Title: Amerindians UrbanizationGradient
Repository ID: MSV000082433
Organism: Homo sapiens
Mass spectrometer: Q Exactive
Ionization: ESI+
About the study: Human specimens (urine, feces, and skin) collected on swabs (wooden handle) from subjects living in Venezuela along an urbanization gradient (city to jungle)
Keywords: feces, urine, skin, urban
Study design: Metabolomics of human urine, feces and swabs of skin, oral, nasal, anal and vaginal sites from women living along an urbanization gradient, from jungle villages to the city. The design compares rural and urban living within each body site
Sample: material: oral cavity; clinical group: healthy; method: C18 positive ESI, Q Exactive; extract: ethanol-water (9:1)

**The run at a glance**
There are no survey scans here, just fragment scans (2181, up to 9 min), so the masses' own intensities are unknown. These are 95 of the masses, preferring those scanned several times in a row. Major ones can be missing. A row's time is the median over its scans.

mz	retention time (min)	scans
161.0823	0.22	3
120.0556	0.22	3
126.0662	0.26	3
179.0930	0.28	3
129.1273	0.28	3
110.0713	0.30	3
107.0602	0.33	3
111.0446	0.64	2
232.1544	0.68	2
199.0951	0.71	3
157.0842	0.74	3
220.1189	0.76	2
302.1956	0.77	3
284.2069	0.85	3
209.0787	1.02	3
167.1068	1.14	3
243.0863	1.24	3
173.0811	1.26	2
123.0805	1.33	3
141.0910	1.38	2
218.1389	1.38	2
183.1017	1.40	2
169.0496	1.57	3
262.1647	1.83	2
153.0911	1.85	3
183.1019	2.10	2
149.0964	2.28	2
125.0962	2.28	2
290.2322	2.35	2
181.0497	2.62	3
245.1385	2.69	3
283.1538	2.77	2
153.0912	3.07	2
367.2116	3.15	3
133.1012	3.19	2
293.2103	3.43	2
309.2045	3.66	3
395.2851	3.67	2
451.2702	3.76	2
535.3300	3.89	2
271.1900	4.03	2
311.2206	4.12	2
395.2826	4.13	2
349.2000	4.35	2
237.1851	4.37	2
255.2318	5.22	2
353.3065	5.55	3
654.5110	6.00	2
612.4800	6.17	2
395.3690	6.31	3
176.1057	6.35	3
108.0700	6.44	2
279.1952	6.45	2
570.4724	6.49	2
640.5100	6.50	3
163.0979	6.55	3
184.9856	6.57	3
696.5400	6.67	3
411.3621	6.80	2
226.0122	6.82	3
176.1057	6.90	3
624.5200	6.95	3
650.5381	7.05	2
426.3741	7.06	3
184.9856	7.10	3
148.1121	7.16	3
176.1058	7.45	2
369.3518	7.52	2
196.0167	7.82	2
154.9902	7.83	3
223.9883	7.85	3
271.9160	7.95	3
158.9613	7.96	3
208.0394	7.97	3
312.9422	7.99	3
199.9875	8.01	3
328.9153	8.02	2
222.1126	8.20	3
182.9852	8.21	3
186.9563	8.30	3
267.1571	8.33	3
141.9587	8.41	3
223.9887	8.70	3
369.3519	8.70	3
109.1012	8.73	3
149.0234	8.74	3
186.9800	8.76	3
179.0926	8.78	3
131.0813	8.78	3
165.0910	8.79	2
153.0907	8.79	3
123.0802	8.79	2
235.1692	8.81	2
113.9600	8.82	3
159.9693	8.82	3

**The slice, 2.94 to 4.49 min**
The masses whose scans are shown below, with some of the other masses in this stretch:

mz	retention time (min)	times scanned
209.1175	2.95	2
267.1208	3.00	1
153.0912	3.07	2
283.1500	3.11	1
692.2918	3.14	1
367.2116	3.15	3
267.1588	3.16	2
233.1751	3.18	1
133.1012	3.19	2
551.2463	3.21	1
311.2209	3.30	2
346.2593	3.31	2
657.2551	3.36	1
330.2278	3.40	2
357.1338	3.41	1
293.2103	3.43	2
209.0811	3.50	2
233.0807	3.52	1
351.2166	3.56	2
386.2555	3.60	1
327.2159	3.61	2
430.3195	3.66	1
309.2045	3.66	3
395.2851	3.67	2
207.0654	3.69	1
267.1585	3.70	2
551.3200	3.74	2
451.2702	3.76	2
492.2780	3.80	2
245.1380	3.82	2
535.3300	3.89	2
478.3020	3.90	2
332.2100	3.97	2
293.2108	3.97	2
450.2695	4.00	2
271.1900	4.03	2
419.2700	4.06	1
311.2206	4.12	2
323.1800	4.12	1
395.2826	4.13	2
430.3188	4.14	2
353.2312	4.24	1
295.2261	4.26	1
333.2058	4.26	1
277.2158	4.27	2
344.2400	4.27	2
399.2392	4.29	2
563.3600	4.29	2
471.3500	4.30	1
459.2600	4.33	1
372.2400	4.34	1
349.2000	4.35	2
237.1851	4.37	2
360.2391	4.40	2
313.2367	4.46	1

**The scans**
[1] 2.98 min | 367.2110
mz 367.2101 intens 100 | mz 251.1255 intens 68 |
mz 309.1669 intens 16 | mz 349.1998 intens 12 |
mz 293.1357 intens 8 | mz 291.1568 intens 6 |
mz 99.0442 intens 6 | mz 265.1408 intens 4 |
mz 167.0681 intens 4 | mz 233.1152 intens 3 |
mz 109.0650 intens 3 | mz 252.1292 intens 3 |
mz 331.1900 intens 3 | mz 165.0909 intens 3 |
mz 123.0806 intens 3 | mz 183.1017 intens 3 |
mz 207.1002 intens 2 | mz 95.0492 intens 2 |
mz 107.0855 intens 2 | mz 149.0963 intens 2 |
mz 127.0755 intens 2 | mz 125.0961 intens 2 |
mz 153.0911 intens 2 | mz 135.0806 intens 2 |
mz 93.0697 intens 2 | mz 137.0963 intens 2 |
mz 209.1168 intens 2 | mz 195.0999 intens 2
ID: Reads as magnesium adduct ion (MgC16H36O5Cl+). Confidence 0.67.

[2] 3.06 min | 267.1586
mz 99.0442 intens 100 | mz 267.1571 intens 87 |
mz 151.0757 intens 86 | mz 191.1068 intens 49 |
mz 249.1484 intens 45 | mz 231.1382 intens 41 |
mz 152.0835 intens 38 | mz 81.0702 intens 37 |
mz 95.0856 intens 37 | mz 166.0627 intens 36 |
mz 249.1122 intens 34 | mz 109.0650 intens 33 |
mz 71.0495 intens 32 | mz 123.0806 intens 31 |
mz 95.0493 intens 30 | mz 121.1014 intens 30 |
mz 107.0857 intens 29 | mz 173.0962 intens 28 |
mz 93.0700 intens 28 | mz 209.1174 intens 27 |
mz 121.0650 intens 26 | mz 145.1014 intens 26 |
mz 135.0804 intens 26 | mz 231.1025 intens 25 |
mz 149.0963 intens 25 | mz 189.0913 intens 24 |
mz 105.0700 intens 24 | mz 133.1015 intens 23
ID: Candidate ion formulas, none certain: C15H23O4+, score 0.84. Under C15H23O4+: peaks explained: 249.1484 C15H21O3+, 231.1382 C15H19O2+, 209.1174 C12H17O3+, 191.1068 C12H15O2+, 189.0913 C12H13O2+, 173.0962 C12H13O+, 151.0757 C9H11O2+, 149.0963 C10H13O+, 145.1014 C11H13+, 135.0804 C9H11O+, 121.0650 C8H9O+, 109.0650 C7H9O+, 107.0857 C8H11+, 105.0700 C8H9+, 99.0442 C5H7O2+, 95.0856 C7H11+, 95.0493 C6H7O+, 93.0700 C7H9+, 81.0702 C6H9+, 71.0495 C4H7O+. Precursor loses H2O to 249.1484, 2 H2O to 231.1382.

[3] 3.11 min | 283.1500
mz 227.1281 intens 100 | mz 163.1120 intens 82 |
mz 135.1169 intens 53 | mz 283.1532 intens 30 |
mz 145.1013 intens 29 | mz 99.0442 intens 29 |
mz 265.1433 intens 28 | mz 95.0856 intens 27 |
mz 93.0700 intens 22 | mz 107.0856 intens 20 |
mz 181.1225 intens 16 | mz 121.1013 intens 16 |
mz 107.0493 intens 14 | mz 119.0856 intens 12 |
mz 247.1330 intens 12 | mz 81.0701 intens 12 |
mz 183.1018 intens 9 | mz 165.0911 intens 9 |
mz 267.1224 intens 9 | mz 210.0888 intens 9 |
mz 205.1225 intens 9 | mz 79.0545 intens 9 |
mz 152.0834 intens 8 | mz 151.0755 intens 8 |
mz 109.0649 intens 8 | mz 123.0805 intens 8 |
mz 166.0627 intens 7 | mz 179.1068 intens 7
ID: Candidate ion formulas, none certain: C13H24NaO5+, score 0.09. Small ions: 145.1013 C11H13+, 119.0856 C9H11+, 107.0856 C8H11+, 95.0856 C7H11+, 93.0700 C7H9+, 81.0701 C6H9+, 79.0545 C6H7+.

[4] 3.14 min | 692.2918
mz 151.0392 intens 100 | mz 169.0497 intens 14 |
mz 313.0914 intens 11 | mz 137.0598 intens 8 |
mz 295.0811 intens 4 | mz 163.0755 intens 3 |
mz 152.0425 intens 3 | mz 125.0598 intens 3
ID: [M+NH4]+ of C34H42O14; a weak lead is COc1cc(CC(CO)C(CO)Cc2ccc(OC3OC(COC(=O)c4ccc(O)c(OC)c4)C(O)C(O)C3O)c(OC)c2)ccc1O or something close to it. Confidence 0.53. Class: Lignan glycosides.
Possible structures for C34H42O14 [M+NH4]+ (probability):
  COc1cc(CC(CO)C(CO)Cc2ccc(OC3OC(COC(=O)c4ccc(O)c(OC)c4)C(O)C(O)C3O)c(OC)c2)ccc1O, p=0.34
  something else, p=0.66
Annotated peaks:
  313.0914 C14H17O8+
  169.0497 C8H9O4+
  151.0392 C8H7O3+
  137.0598 C8H9O2+

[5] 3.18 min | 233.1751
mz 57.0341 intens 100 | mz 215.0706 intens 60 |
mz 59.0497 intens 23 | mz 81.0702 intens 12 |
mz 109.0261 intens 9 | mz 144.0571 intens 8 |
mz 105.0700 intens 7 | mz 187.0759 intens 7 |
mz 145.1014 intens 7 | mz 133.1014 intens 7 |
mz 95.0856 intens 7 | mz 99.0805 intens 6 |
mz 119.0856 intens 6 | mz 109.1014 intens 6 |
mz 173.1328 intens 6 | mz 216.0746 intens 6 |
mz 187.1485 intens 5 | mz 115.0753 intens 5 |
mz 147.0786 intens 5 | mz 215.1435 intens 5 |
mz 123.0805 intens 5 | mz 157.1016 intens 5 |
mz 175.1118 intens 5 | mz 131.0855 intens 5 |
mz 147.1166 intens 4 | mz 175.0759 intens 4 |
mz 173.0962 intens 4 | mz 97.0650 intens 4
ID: Likely formula C12H24O4 ([M+H]+, ion C12H25O4+). Confidence 0.80.
Annotated peaks:
  147.1166 C11H15+
  145.1014 C11H13+
  131.0855 C10H11+
  119.0856 C9H11+
  115.0753 C6H11O2+
  109.1014 C8H13+
  105.0700 C8H9+
  99.0805 C6H11O+
  95.0856 C7H11+
  81.0702 C6H9+
  59.0497 C3H7O+
  57.0341 C3H5O+

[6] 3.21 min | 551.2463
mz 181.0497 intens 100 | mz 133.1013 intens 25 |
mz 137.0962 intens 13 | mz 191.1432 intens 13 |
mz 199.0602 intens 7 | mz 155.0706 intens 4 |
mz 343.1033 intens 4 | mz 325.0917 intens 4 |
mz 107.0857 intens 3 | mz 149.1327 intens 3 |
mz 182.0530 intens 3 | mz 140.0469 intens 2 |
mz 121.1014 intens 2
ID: Likely formula C28H38O11 ([M+H]+, ion C28H39O11+). Confidence 0.97. Class: Tannins.
Possible structures for C28H38O11 [M+H]+ (probability):
  COc1cc(C(=O)OCC2OC(OC(C)C=CC3C(C)=CC(=O)CC3(C)C)C(O)C(O)C2O)cc(OC)c1O (in silico), p=0.22
  something else, p=0.78
Annotated peaks:
  199.0602 C9H11O5+
  191.1432 C13H19O+
  181.0497 C9H9O4+
  155.0706 C8H11O3+
  137.0962 C9H13O+

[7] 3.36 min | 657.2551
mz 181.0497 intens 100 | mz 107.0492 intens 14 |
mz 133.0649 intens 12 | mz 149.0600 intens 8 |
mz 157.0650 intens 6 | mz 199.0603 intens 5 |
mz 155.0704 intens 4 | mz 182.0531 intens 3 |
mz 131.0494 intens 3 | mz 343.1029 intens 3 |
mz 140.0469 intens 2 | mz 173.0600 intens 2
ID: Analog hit: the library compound | O=C(CCc1ccc(O)cc1)CC(CCc1ccc(O)cc1)OC1OC(COC(=O)C=Cc2ccc(O)cc2)C(O)C(O)C1O | [M+H]+ | delta +34.0055 | +H2O2. So [M+H]+ of C34H40O13. Reads as two hydroxyls across a double bond.
Annotated peaks:
  199.0603 C9H11O5+
  181.0497 C9H9O4+
  173.0600 C11H9O2+
  157.0650 C11H9O+
  149.0600 C9H9O2+
  133.0649 C9H9O+
  131.0494 C9H7O+
  107.0492 C7H7O+

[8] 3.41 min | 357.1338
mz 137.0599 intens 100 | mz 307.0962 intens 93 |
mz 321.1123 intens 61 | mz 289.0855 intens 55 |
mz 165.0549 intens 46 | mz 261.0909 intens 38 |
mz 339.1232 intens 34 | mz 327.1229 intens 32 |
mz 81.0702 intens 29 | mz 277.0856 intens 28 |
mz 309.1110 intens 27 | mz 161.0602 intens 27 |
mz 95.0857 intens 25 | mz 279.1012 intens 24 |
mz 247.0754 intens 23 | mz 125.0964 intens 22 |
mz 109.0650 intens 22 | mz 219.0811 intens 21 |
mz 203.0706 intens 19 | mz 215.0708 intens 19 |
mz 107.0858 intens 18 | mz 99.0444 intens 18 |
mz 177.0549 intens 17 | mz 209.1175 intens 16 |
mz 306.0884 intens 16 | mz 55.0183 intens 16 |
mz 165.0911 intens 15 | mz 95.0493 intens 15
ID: Composition C20H21O6+; not identified further. Confidence 0.94.
Possible structures for C20H20O6 [M+H]+ (probability):
  Balanophonin, COc1cc(C2Oc3c(OC)cc(C=CC=O)cc3C2CO)ccc1O, p=0.09
  COc1cc2c(cc1O)-c1c(OC)cc(C=CC=O)cc1C(CO)C2O, p=0.03
  something else, p=0.88
Annotated peaks:
  339.1232 C20H19O5+ loss of H2O
  327.1229 C19H19O5+ loss of CH2O
  321.1123 C20H17O4+ loss of 2 H2O
  309.1110 C19H17O4+ loss of CH4O2
  307.0962 C19H15O4+
  306.0884 C19H14O4+•
  289.0855 C19H13O3+
  279.1012 C18H15O3+ loss of C2H6O3
  277.0856 C18H13O3+
  261.0909 C18H13O2+
  247.0754 C17H11O2+
  219.0811 C16H11O+
  215.0708 C13H11O3+
  209.1175 C12H17O3+
  203.0706 C12H11O3+
  177.0549 C10H9O3+
  165.0911 C10H13O2+
  165.0549 C9H9O3+
  161.0602 C10H9O2+
  137.0599 C8H9O2+
  109.0650 C7H9O+
  107.0858 C8H11+
  99.0444 C5H7O2+
  95.0857 C7H11+
  95.0493 C6H7O+
  81.0702 C6H9+
  55.0183 C3H3O+

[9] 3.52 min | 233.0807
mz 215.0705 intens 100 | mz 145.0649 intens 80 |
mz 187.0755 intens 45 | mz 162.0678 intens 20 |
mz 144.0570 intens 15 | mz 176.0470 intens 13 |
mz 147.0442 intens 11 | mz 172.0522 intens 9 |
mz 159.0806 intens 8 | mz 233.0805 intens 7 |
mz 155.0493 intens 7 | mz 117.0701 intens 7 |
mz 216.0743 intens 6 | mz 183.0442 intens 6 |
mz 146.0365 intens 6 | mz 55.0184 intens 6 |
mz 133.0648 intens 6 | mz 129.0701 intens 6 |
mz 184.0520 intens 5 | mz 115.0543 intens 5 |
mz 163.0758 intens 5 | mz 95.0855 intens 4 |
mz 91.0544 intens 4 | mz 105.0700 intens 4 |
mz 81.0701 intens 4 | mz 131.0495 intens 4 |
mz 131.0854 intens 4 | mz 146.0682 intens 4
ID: Composition C13H13O4+; not identified further. Confidence 1.00.
Annotated peaks:
  233.0805 precursor
  215.0705 C13H11O3+ loss of H2O
  187.0755 C12H11O2+ loss of CH2O2
  183.0442 C12H7O2+
  176.0470 C10H8O3+•
  163.0758 C10H11O2+ loss of C3H2O2
  162.0678 C10H10O2+•
  159.0806 C11H11O+ loss of C2H2O3
  155.0493 C11H7O+ loss of C2H6O3
  147.0442 C9H7O2+ loss of C4H6O2
  145.0649 C10H9O+ loss of C3H4O3
  144.0570 C10H8O+•
  133.0648 C9H9O+
  129.0701 C10H9+
  117.0701 C9H9+
  115.0543 C9H7+
  91.0544 C7H7+
  55.0184 C3H3O+

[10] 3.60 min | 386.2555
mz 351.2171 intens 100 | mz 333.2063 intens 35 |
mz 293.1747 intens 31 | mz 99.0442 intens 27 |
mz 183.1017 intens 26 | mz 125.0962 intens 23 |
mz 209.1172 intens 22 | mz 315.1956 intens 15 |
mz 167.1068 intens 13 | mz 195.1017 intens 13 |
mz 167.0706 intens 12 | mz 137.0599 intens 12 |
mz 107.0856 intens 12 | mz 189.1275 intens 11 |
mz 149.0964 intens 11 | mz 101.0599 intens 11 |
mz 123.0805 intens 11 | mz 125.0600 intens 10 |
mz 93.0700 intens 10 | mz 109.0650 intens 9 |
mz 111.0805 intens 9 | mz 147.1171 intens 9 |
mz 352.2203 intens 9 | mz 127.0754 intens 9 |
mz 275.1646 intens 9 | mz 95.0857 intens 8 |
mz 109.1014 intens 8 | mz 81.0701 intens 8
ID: Likely formula C20H32O6 ([M+NH4]+, ion C20H36NO6+). Confidence 0.96.
Annotated peaks:
  351.2171 C20H31O5+ loss of H2O + NH3
  333.2063 C20H29O4+ loss of 2 H2O + NH3
  315.1956 C20H27O3+
  293.1747 C17H25O4+
  275.1646 C17H23O3+
  209.1172 C12H17O3+
  195.1017 C11H15O3+
  189.1275 C13H17O+
  183.1017 C10H15O3+
  167.1068 C10H15O2+
  167.0706 C9H11O3+
  149.0964 C10H13O+
  147.1171 C11H15+
  137.0599 C8H9O2+
  127.0754 C7H11O2+
  125.0600 C7H9O2+
  111.0805 C7H11O+
  109.1014 C8H13+
  109.0650 C7H9O+
  107.0856 C8H11+
  101.0599 C5H9O2+
  99.0442 C5H7O2+
  95.0857 C7H11+
  93.0700 C7H9+
  81.0701 C6H9+

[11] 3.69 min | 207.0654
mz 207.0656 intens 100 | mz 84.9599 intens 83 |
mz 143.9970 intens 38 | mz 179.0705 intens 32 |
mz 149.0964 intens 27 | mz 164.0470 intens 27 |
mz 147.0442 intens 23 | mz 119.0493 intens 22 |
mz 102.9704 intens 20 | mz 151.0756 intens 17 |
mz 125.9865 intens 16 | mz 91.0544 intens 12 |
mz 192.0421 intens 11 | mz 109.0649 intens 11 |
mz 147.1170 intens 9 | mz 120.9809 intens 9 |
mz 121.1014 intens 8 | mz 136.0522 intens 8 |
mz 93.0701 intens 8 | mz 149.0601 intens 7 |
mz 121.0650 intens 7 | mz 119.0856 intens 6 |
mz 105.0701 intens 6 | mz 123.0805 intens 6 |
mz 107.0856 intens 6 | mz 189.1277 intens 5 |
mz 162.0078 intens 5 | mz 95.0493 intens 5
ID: Tentative composition C11H11O4+.

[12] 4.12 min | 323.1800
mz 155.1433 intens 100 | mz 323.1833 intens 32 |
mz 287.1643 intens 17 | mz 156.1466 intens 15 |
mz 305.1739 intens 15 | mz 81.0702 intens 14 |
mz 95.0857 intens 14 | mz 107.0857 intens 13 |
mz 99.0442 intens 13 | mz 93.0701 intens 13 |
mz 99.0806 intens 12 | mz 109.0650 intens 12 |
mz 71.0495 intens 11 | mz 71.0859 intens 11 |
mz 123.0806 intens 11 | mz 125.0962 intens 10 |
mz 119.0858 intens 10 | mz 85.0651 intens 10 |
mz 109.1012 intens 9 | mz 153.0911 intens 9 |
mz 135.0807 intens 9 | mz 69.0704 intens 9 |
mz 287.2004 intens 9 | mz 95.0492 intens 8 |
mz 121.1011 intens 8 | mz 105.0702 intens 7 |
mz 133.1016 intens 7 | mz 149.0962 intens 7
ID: Candidate ion formulas, none certain: C13H27N2O7+, score 0.12. Small ions: 119.0858 C9H11+, 109.1012 C8H13+, 107.0857 C8H11+, 105.0702 C8H9+, 95.0857 C7H11+, 93.0701 C7H9+, 81.0702 C6H9+, 71.0859 C5H11+, 69.0704 C5H9+.

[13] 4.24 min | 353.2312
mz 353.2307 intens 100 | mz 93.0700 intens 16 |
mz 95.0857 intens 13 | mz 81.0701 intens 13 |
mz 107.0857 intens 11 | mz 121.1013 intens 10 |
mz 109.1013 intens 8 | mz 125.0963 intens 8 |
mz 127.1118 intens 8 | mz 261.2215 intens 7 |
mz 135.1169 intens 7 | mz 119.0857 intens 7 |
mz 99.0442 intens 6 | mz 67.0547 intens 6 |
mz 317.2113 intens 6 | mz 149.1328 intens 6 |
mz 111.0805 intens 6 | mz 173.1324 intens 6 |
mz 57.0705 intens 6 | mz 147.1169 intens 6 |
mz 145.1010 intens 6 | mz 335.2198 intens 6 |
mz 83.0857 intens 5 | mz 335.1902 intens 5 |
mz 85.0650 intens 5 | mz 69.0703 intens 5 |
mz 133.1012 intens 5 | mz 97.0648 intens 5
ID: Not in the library, but it fragments like 4-acetyloxy-8-(3-oxo-2-pent-2-enylcyclopenten-1-yl)octanoic acid (CCC=CCC1=C(CCCCC(CCC(=O)O)OC(C)=O)CCC1=O) offset by +2.0157 = +H2. So [M+H]+ of C20H32O5. Treat the relationship as a lead only.
Annotated peaks:
  353.2307 precursor
  173.1324 C13H17+
  149.1328 C11H17+
  147.1169 C11H15+
  145.1010 C11H13+
  135.1169 C10H15+
  119.0857 C9H11+
  111.0805 C7H11O+
  109.1013 C8H13+
  107.0857 C8H11+
  97.0648 C6H9O+
  95.0857 C7H11+
  93.0700 C7H9+
  85.0650 C5H9O+
  83.0857 C6H11+
  81.0701 C6H9+
  69.0703 C5H9+
  67.0547 C5H7+
  57.0705 C4H9+

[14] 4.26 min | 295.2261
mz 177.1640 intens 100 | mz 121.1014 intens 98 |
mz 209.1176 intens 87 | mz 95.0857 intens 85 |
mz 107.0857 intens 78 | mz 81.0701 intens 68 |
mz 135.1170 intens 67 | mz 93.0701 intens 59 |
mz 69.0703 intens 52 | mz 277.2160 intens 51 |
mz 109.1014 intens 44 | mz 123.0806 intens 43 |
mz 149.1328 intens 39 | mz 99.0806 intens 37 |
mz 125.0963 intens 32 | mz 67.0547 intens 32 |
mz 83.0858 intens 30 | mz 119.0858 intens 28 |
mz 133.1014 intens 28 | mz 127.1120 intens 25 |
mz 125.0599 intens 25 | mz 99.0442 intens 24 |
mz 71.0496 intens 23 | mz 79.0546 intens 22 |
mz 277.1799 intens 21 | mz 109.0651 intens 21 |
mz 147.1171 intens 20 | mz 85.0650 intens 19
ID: Likely formula C18H30O3 ([M+H]+, ion C18H31O3+). Confidence 0.93.
Annotated peaks:
  277.2160 C18H29O2+ loss of H2O
  209.1176 C12H17O3+ loss of C6H14
  177.1640 C13H21+
  149.1328 C11H17+
  147.1171 C11H15+
  135.1170 C10H15+
  127.1120 C8H15O+
  125.0599 C7H9O2+
  119.0858 C9H11+
  109.1014 C8H13+
  109.0651 C7H9O+
  107.0857 C8H11+
  99.0806 C6H11O+
  99.0442 C5H7O2+
  95.0857 C7H11+
  93.0701 C7H9+
  85.0650 C5H9O+
  83.0858 C6H11+
  81.0701 C6H9+
  79.0546 C6H7+
  71.0496 C4H7O+
  69.0703 C5H9+
  67.0547 C5H7+

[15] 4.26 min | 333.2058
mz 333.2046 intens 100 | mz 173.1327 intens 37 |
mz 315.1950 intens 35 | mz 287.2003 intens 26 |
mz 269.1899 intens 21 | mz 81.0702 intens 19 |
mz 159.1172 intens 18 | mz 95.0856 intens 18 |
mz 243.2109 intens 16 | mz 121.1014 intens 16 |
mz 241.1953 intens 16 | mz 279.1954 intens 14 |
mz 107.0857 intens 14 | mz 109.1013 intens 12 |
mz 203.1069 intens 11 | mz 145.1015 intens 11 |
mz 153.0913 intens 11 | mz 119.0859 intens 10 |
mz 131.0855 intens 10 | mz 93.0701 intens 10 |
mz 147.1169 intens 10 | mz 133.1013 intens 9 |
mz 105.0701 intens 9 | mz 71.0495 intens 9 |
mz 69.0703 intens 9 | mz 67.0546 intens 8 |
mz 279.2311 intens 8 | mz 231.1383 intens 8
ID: Likely formula C20H28O4 ([M+H]+, ion C20H29O4+). Confidence 0.90.
Possible structures for C20H28O4 [M+H]+ (probability):
  Gibberellin A12, C=C1CC23CC1CCC2C1(C)CCCC(C)(C(=O)O)C1C3C(=O)O, p=0.21
  something else, p=0.79
Annotated peaks:
  333.2046 precursor
  315.1950 C20H27O3+ loss of H2O
  287.2003 C19H27O2+ loss of CH2O2
  279.1954 C17H27O3+ loss of C3H2O
  269.1899 C19H25O+ loss of CH2O2 + H2O
  243.2109 C18H27+ loss of C2H2O4
  241.1953 C18H25+ loss of C2H4O4
  231.1383 C15H19O2+
  203.1069 C13H15O2+
  173.1327 C13H17+
  159.1172 C12H15+
  153.0913 C9H13O2+
  147.1169 C11H15+
  145.1015 C11H13+
  131.0855 C10H11+
  119.0859 C9H11+
  109.1013 C8H13+
  107.0857 C8H11+
  105.0701 C8H9+
  95.0856 C7H11+
  93.0701 C7H9+
  81.0702 C6H9+
  71.0495 C4H7O+
  69.0703 C5H9+
  67.0546 C5H7+

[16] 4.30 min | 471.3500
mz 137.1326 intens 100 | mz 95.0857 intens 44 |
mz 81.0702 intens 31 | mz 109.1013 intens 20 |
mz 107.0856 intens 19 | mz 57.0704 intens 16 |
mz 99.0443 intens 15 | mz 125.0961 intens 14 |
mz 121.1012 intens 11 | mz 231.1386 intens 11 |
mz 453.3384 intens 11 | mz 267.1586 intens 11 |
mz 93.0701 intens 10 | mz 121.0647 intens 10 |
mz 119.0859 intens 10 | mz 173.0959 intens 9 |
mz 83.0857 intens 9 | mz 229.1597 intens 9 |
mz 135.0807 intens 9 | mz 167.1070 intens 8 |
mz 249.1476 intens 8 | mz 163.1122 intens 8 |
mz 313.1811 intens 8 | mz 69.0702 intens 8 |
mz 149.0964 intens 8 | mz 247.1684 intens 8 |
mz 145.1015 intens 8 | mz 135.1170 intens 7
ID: Composition C30H47O4+; not identified further. Another ion of the same compound would help confirm this. Confidence 0.92.
Annotated peaks:
  453.3384 C30H45O3+ loss of H2O
  313.1811 C20H25O3+
  267.1586 C15H23O4+
  249.1476 C15H21O3+
  247.1684 C16H23O2+
  231.1386 C15H19O2+
  229.1597 C16H21O+
  173.0959 C12H13O+
  167.1070 C10H15O2+
  163.1122 C11H15O+
  149.0964 C10H13O+
  145.1015 C11H13+
  137.1326 C10H17+
  135.1170 C10H15+
  135.0807 C9H11O+
  121.0647 C8H9O+
  119.0859 C9H11+
  109.1013 C8H13+
  107.0856 C8H11+
  99.0443 C5H7O2+
  95.0857 C7H11+
  93.0701 C7H9+
  83.0857 C6H11+
  81.0702 C6H9+
  69.0702 C5H9+
  57.0704 C4H9+

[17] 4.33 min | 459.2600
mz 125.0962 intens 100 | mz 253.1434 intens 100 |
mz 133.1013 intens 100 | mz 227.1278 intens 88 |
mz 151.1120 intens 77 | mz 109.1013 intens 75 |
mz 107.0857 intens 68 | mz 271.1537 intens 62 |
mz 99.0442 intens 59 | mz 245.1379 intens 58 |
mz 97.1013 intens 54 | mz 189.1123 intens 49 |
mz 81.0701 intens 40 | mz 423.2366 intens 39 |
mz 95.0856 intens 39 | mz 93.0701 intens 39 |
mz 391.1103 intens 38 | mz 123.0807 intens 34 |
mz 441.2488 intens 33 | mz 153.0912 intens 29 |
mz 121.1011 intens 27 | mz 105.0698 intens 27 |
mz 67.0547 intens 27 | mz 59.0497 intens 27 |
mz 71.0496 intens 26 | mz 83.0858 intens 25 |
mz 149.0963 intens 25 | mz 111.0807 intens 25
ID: Composition C23H39O9+; not identified further. Confidence 0.96.
Annotated peaks:
  441.2488 C23H37O8+ loss of H2O
  423.2366 C23H35O7+ loss of 2 H2O
  271.1537 C14H23O5+
  253.1434 C14H21O4+
  245.1379 C12H21O5+
  227.1278 C12H19O4+
  189.1123 C9H17O4+
  153.0912 C9H13O2+
  151.1120 C10H15O+
  149.0963 C10H13O+
  111.0807 C7H11O+
  109.1013 C8H13+
  107.0857 C8H11+
  105.0698 C8H9+
  99.0442 C5H7O2+
  97.1013 C7H13+
  95.0856 C7H11+
  93.0701 C7H9+
  83.0858 C6H11+
  81.0701 C6H9+
  71.0496 C4H7O+
  67.0547 C5H7+
  59.0497 C3H7O+

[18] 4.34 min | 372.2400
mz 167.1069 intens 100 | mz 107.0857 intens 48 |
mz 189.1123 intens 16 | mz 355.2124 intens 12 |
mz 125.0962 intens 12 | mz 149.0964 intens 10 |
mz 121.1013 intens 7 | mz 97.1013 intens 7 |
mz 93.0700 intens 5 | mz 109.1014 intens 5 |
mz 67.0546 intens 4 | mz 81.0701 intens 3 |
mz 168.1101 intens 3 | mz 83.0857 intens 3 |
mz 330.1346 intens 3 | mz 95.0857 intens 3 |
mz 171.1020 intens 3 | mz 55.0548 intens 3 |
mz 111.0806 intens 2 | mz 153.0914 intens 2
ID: Likely formula C19H30O6 ([M+NH4]+, ion C19H34NO6+). Confidence 0.93.
Annotated peaks:
  355.2124 C19H31O6+ loss of NH3
  189.1123 C9H17O4+
  167.1069 C10H15O2+
  149.0964 C10H13O+
  109.1014 C8H13+
  107.0857 C8H11+
  97.1013 C7H13+
  93.0700 C7H9+

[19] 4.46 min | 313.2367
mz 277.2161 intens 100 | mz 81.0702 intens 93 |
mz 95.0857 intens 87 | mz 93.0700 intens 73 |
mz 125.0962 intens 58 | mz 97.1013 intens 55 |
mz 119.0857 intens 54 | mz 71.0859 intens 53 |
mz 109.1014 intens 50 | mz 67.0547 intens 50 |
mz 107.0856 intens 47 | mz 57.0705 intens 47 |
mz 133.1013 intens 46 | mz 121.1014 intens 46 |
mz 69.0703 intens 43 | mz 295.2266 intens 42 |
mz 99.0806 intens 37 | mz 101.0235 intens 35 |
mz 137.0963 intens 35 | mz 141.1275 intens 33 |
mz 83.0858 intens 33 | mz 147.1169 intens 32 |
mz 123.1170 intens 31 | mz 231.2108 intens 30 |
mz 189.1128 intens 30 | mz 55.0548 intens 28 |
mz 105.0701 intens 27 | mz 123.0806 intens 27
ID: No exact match. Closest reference: Nephromopsic acid, CCCCCCCCCCCCCC1OC(=O)C(C)C1C(=O)O ([M+H]+ 327.2530), shifted by -14.0157 (-CH2). Likely C18H32O4, observed as [M+H]+. The link is tentative.
Annotated peaks:
  295.2266 C18H31O3+ loss of H2O
  277.2161 C18H29O2+ loss of 2 H2O
  231.2108 C17H27+
  147.1169 C11H15+
  137.0963 C9H13O+
  123.1170 C9H15+
  119.0857 C9H11+
  109.1014 C8H13+
  107.0856 C8H11+
  105.0701 C8H9+
  97.1013 C7H13+
  95.0857 C7H11+
  93.0700 C7H9+
  83.0858 C6H11+
  81.0702 C6H9+
  71.0859 C5H11+
  69.0703 C5H9+
  67.0547 C5H7+
  57.0705 C4H9+
  55.0548 C4H7+

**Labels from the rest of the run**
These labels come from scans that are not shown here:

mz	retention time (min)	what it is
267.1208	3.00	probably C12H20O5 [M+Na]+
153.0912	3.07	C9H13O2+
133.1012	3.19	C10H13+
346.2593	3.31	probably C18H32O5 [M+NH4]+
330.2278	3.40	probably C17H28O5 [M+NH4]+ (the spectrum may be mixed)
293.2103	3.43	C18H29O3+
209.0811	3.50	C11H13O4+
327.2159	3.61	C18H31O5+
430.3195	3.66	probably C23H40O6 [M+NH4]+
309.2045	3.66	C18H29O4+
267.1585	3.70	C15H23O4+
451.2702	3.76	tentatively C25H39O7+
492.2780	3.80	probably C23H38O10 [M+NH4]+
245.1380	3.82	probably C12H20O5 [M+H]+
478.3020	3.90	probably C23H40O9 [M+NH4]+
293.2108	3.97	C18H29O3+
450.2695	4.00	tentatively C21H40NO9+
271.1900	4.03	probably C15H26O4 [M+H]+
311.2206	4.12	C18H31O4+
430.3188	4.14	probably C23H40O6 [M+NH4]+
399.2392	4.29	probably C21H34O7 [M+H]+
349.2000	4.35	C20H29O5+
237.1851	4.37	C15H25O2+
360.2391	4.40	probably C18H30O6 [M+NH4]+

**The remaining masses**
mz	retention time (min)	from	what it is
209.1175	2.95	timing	probably [M+H-2H2O]+ of the molecule that gives 267.1208 (C12H20O5)
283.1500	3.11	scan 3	no label
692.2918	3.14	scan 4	tentatively COc1cc(CC(CO)C(CO)Cc2ccc(OC3OC(COC(=O)c4ccc(O)c(OC)c4)C(O)C(O)C3O)c(OC)c2)ccc1O or an isomer, C34H42O14 [M+NH4]+
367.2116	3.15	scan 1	probably a magnesium adduct ion
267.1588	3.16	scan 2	no label
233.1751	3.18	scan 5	probably C12H24O4 [M+H]+
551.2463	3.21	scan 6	probably C28H38O11 [M+H]+
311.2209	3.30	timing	probably [M+H-H2O]+ of the molecule that gives 346.2593 (C18H32O5)
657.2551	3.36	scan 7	probably C34H40O13 [M+H]+
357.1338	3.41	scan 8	C20H21O6+
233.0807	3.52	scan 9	C13H13O4+
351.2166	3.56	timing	probably [M+H-H2O]+ of the molecule that gives 386.2555 (C20H32O6)
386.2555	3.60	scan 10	probably C20H32O6 [M+NH4]+
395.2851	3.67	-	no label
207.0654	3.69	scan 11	tentatively C11H11O4+
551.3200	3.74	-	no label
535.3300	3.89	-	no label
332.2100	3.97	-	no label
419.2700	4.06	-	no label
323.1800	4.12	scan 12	no label
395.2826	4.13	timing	probably [M+H-H2O]+ of the molecule that gives 430.3188 (C23H40O6)
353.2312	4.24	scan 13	probably C20H32O5 [M+H]+
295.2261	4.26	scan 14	probably C18H30O3 [M+H]+
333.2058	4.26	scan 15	probably C20H28O4 [M+H]+
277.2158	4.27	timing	probably [M+H-H2O]+ of the molecule that gives 295.2261 (C18H30O3)
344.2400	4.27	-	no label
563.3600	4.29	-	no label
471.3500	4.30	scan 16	probably C30H47O4+
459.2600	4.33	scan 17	C23H39O9+
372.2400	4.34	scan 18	probably C19H30O6 [M+NH4]+
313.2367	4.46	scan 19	probably C18H32O4 [M+H]+

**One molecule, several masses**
- At 3.00 min, 2 masses probably come from one molecule, C12H20O5: 267.1208 [M+Na]+ and 209.1175 [M+H-2H2O]+.
- At 3.31 min, 2 masses probably come from one molecule, C18H32O5: 346.2593 [M+NH4]+ and 311.2209 [M+H-H2O]+.
- At 3.60 min, 2 masses probably come from one molecule, C20H32O6: 386.2555 [M+NH4]+ and 351.2166 [M+H-H2O]+.
- At 4.14 min, 2 masses probably come from one molecule, C23H40O6: 430.3188 [M+NH4]+ and 395.2826 [M+H-H2O]+.
- At 4.26 min, 2 masses probably come from one molecule, C18H30O3: 295.2261 [M+H]+ and 277.2158 [M+H-H2O]+.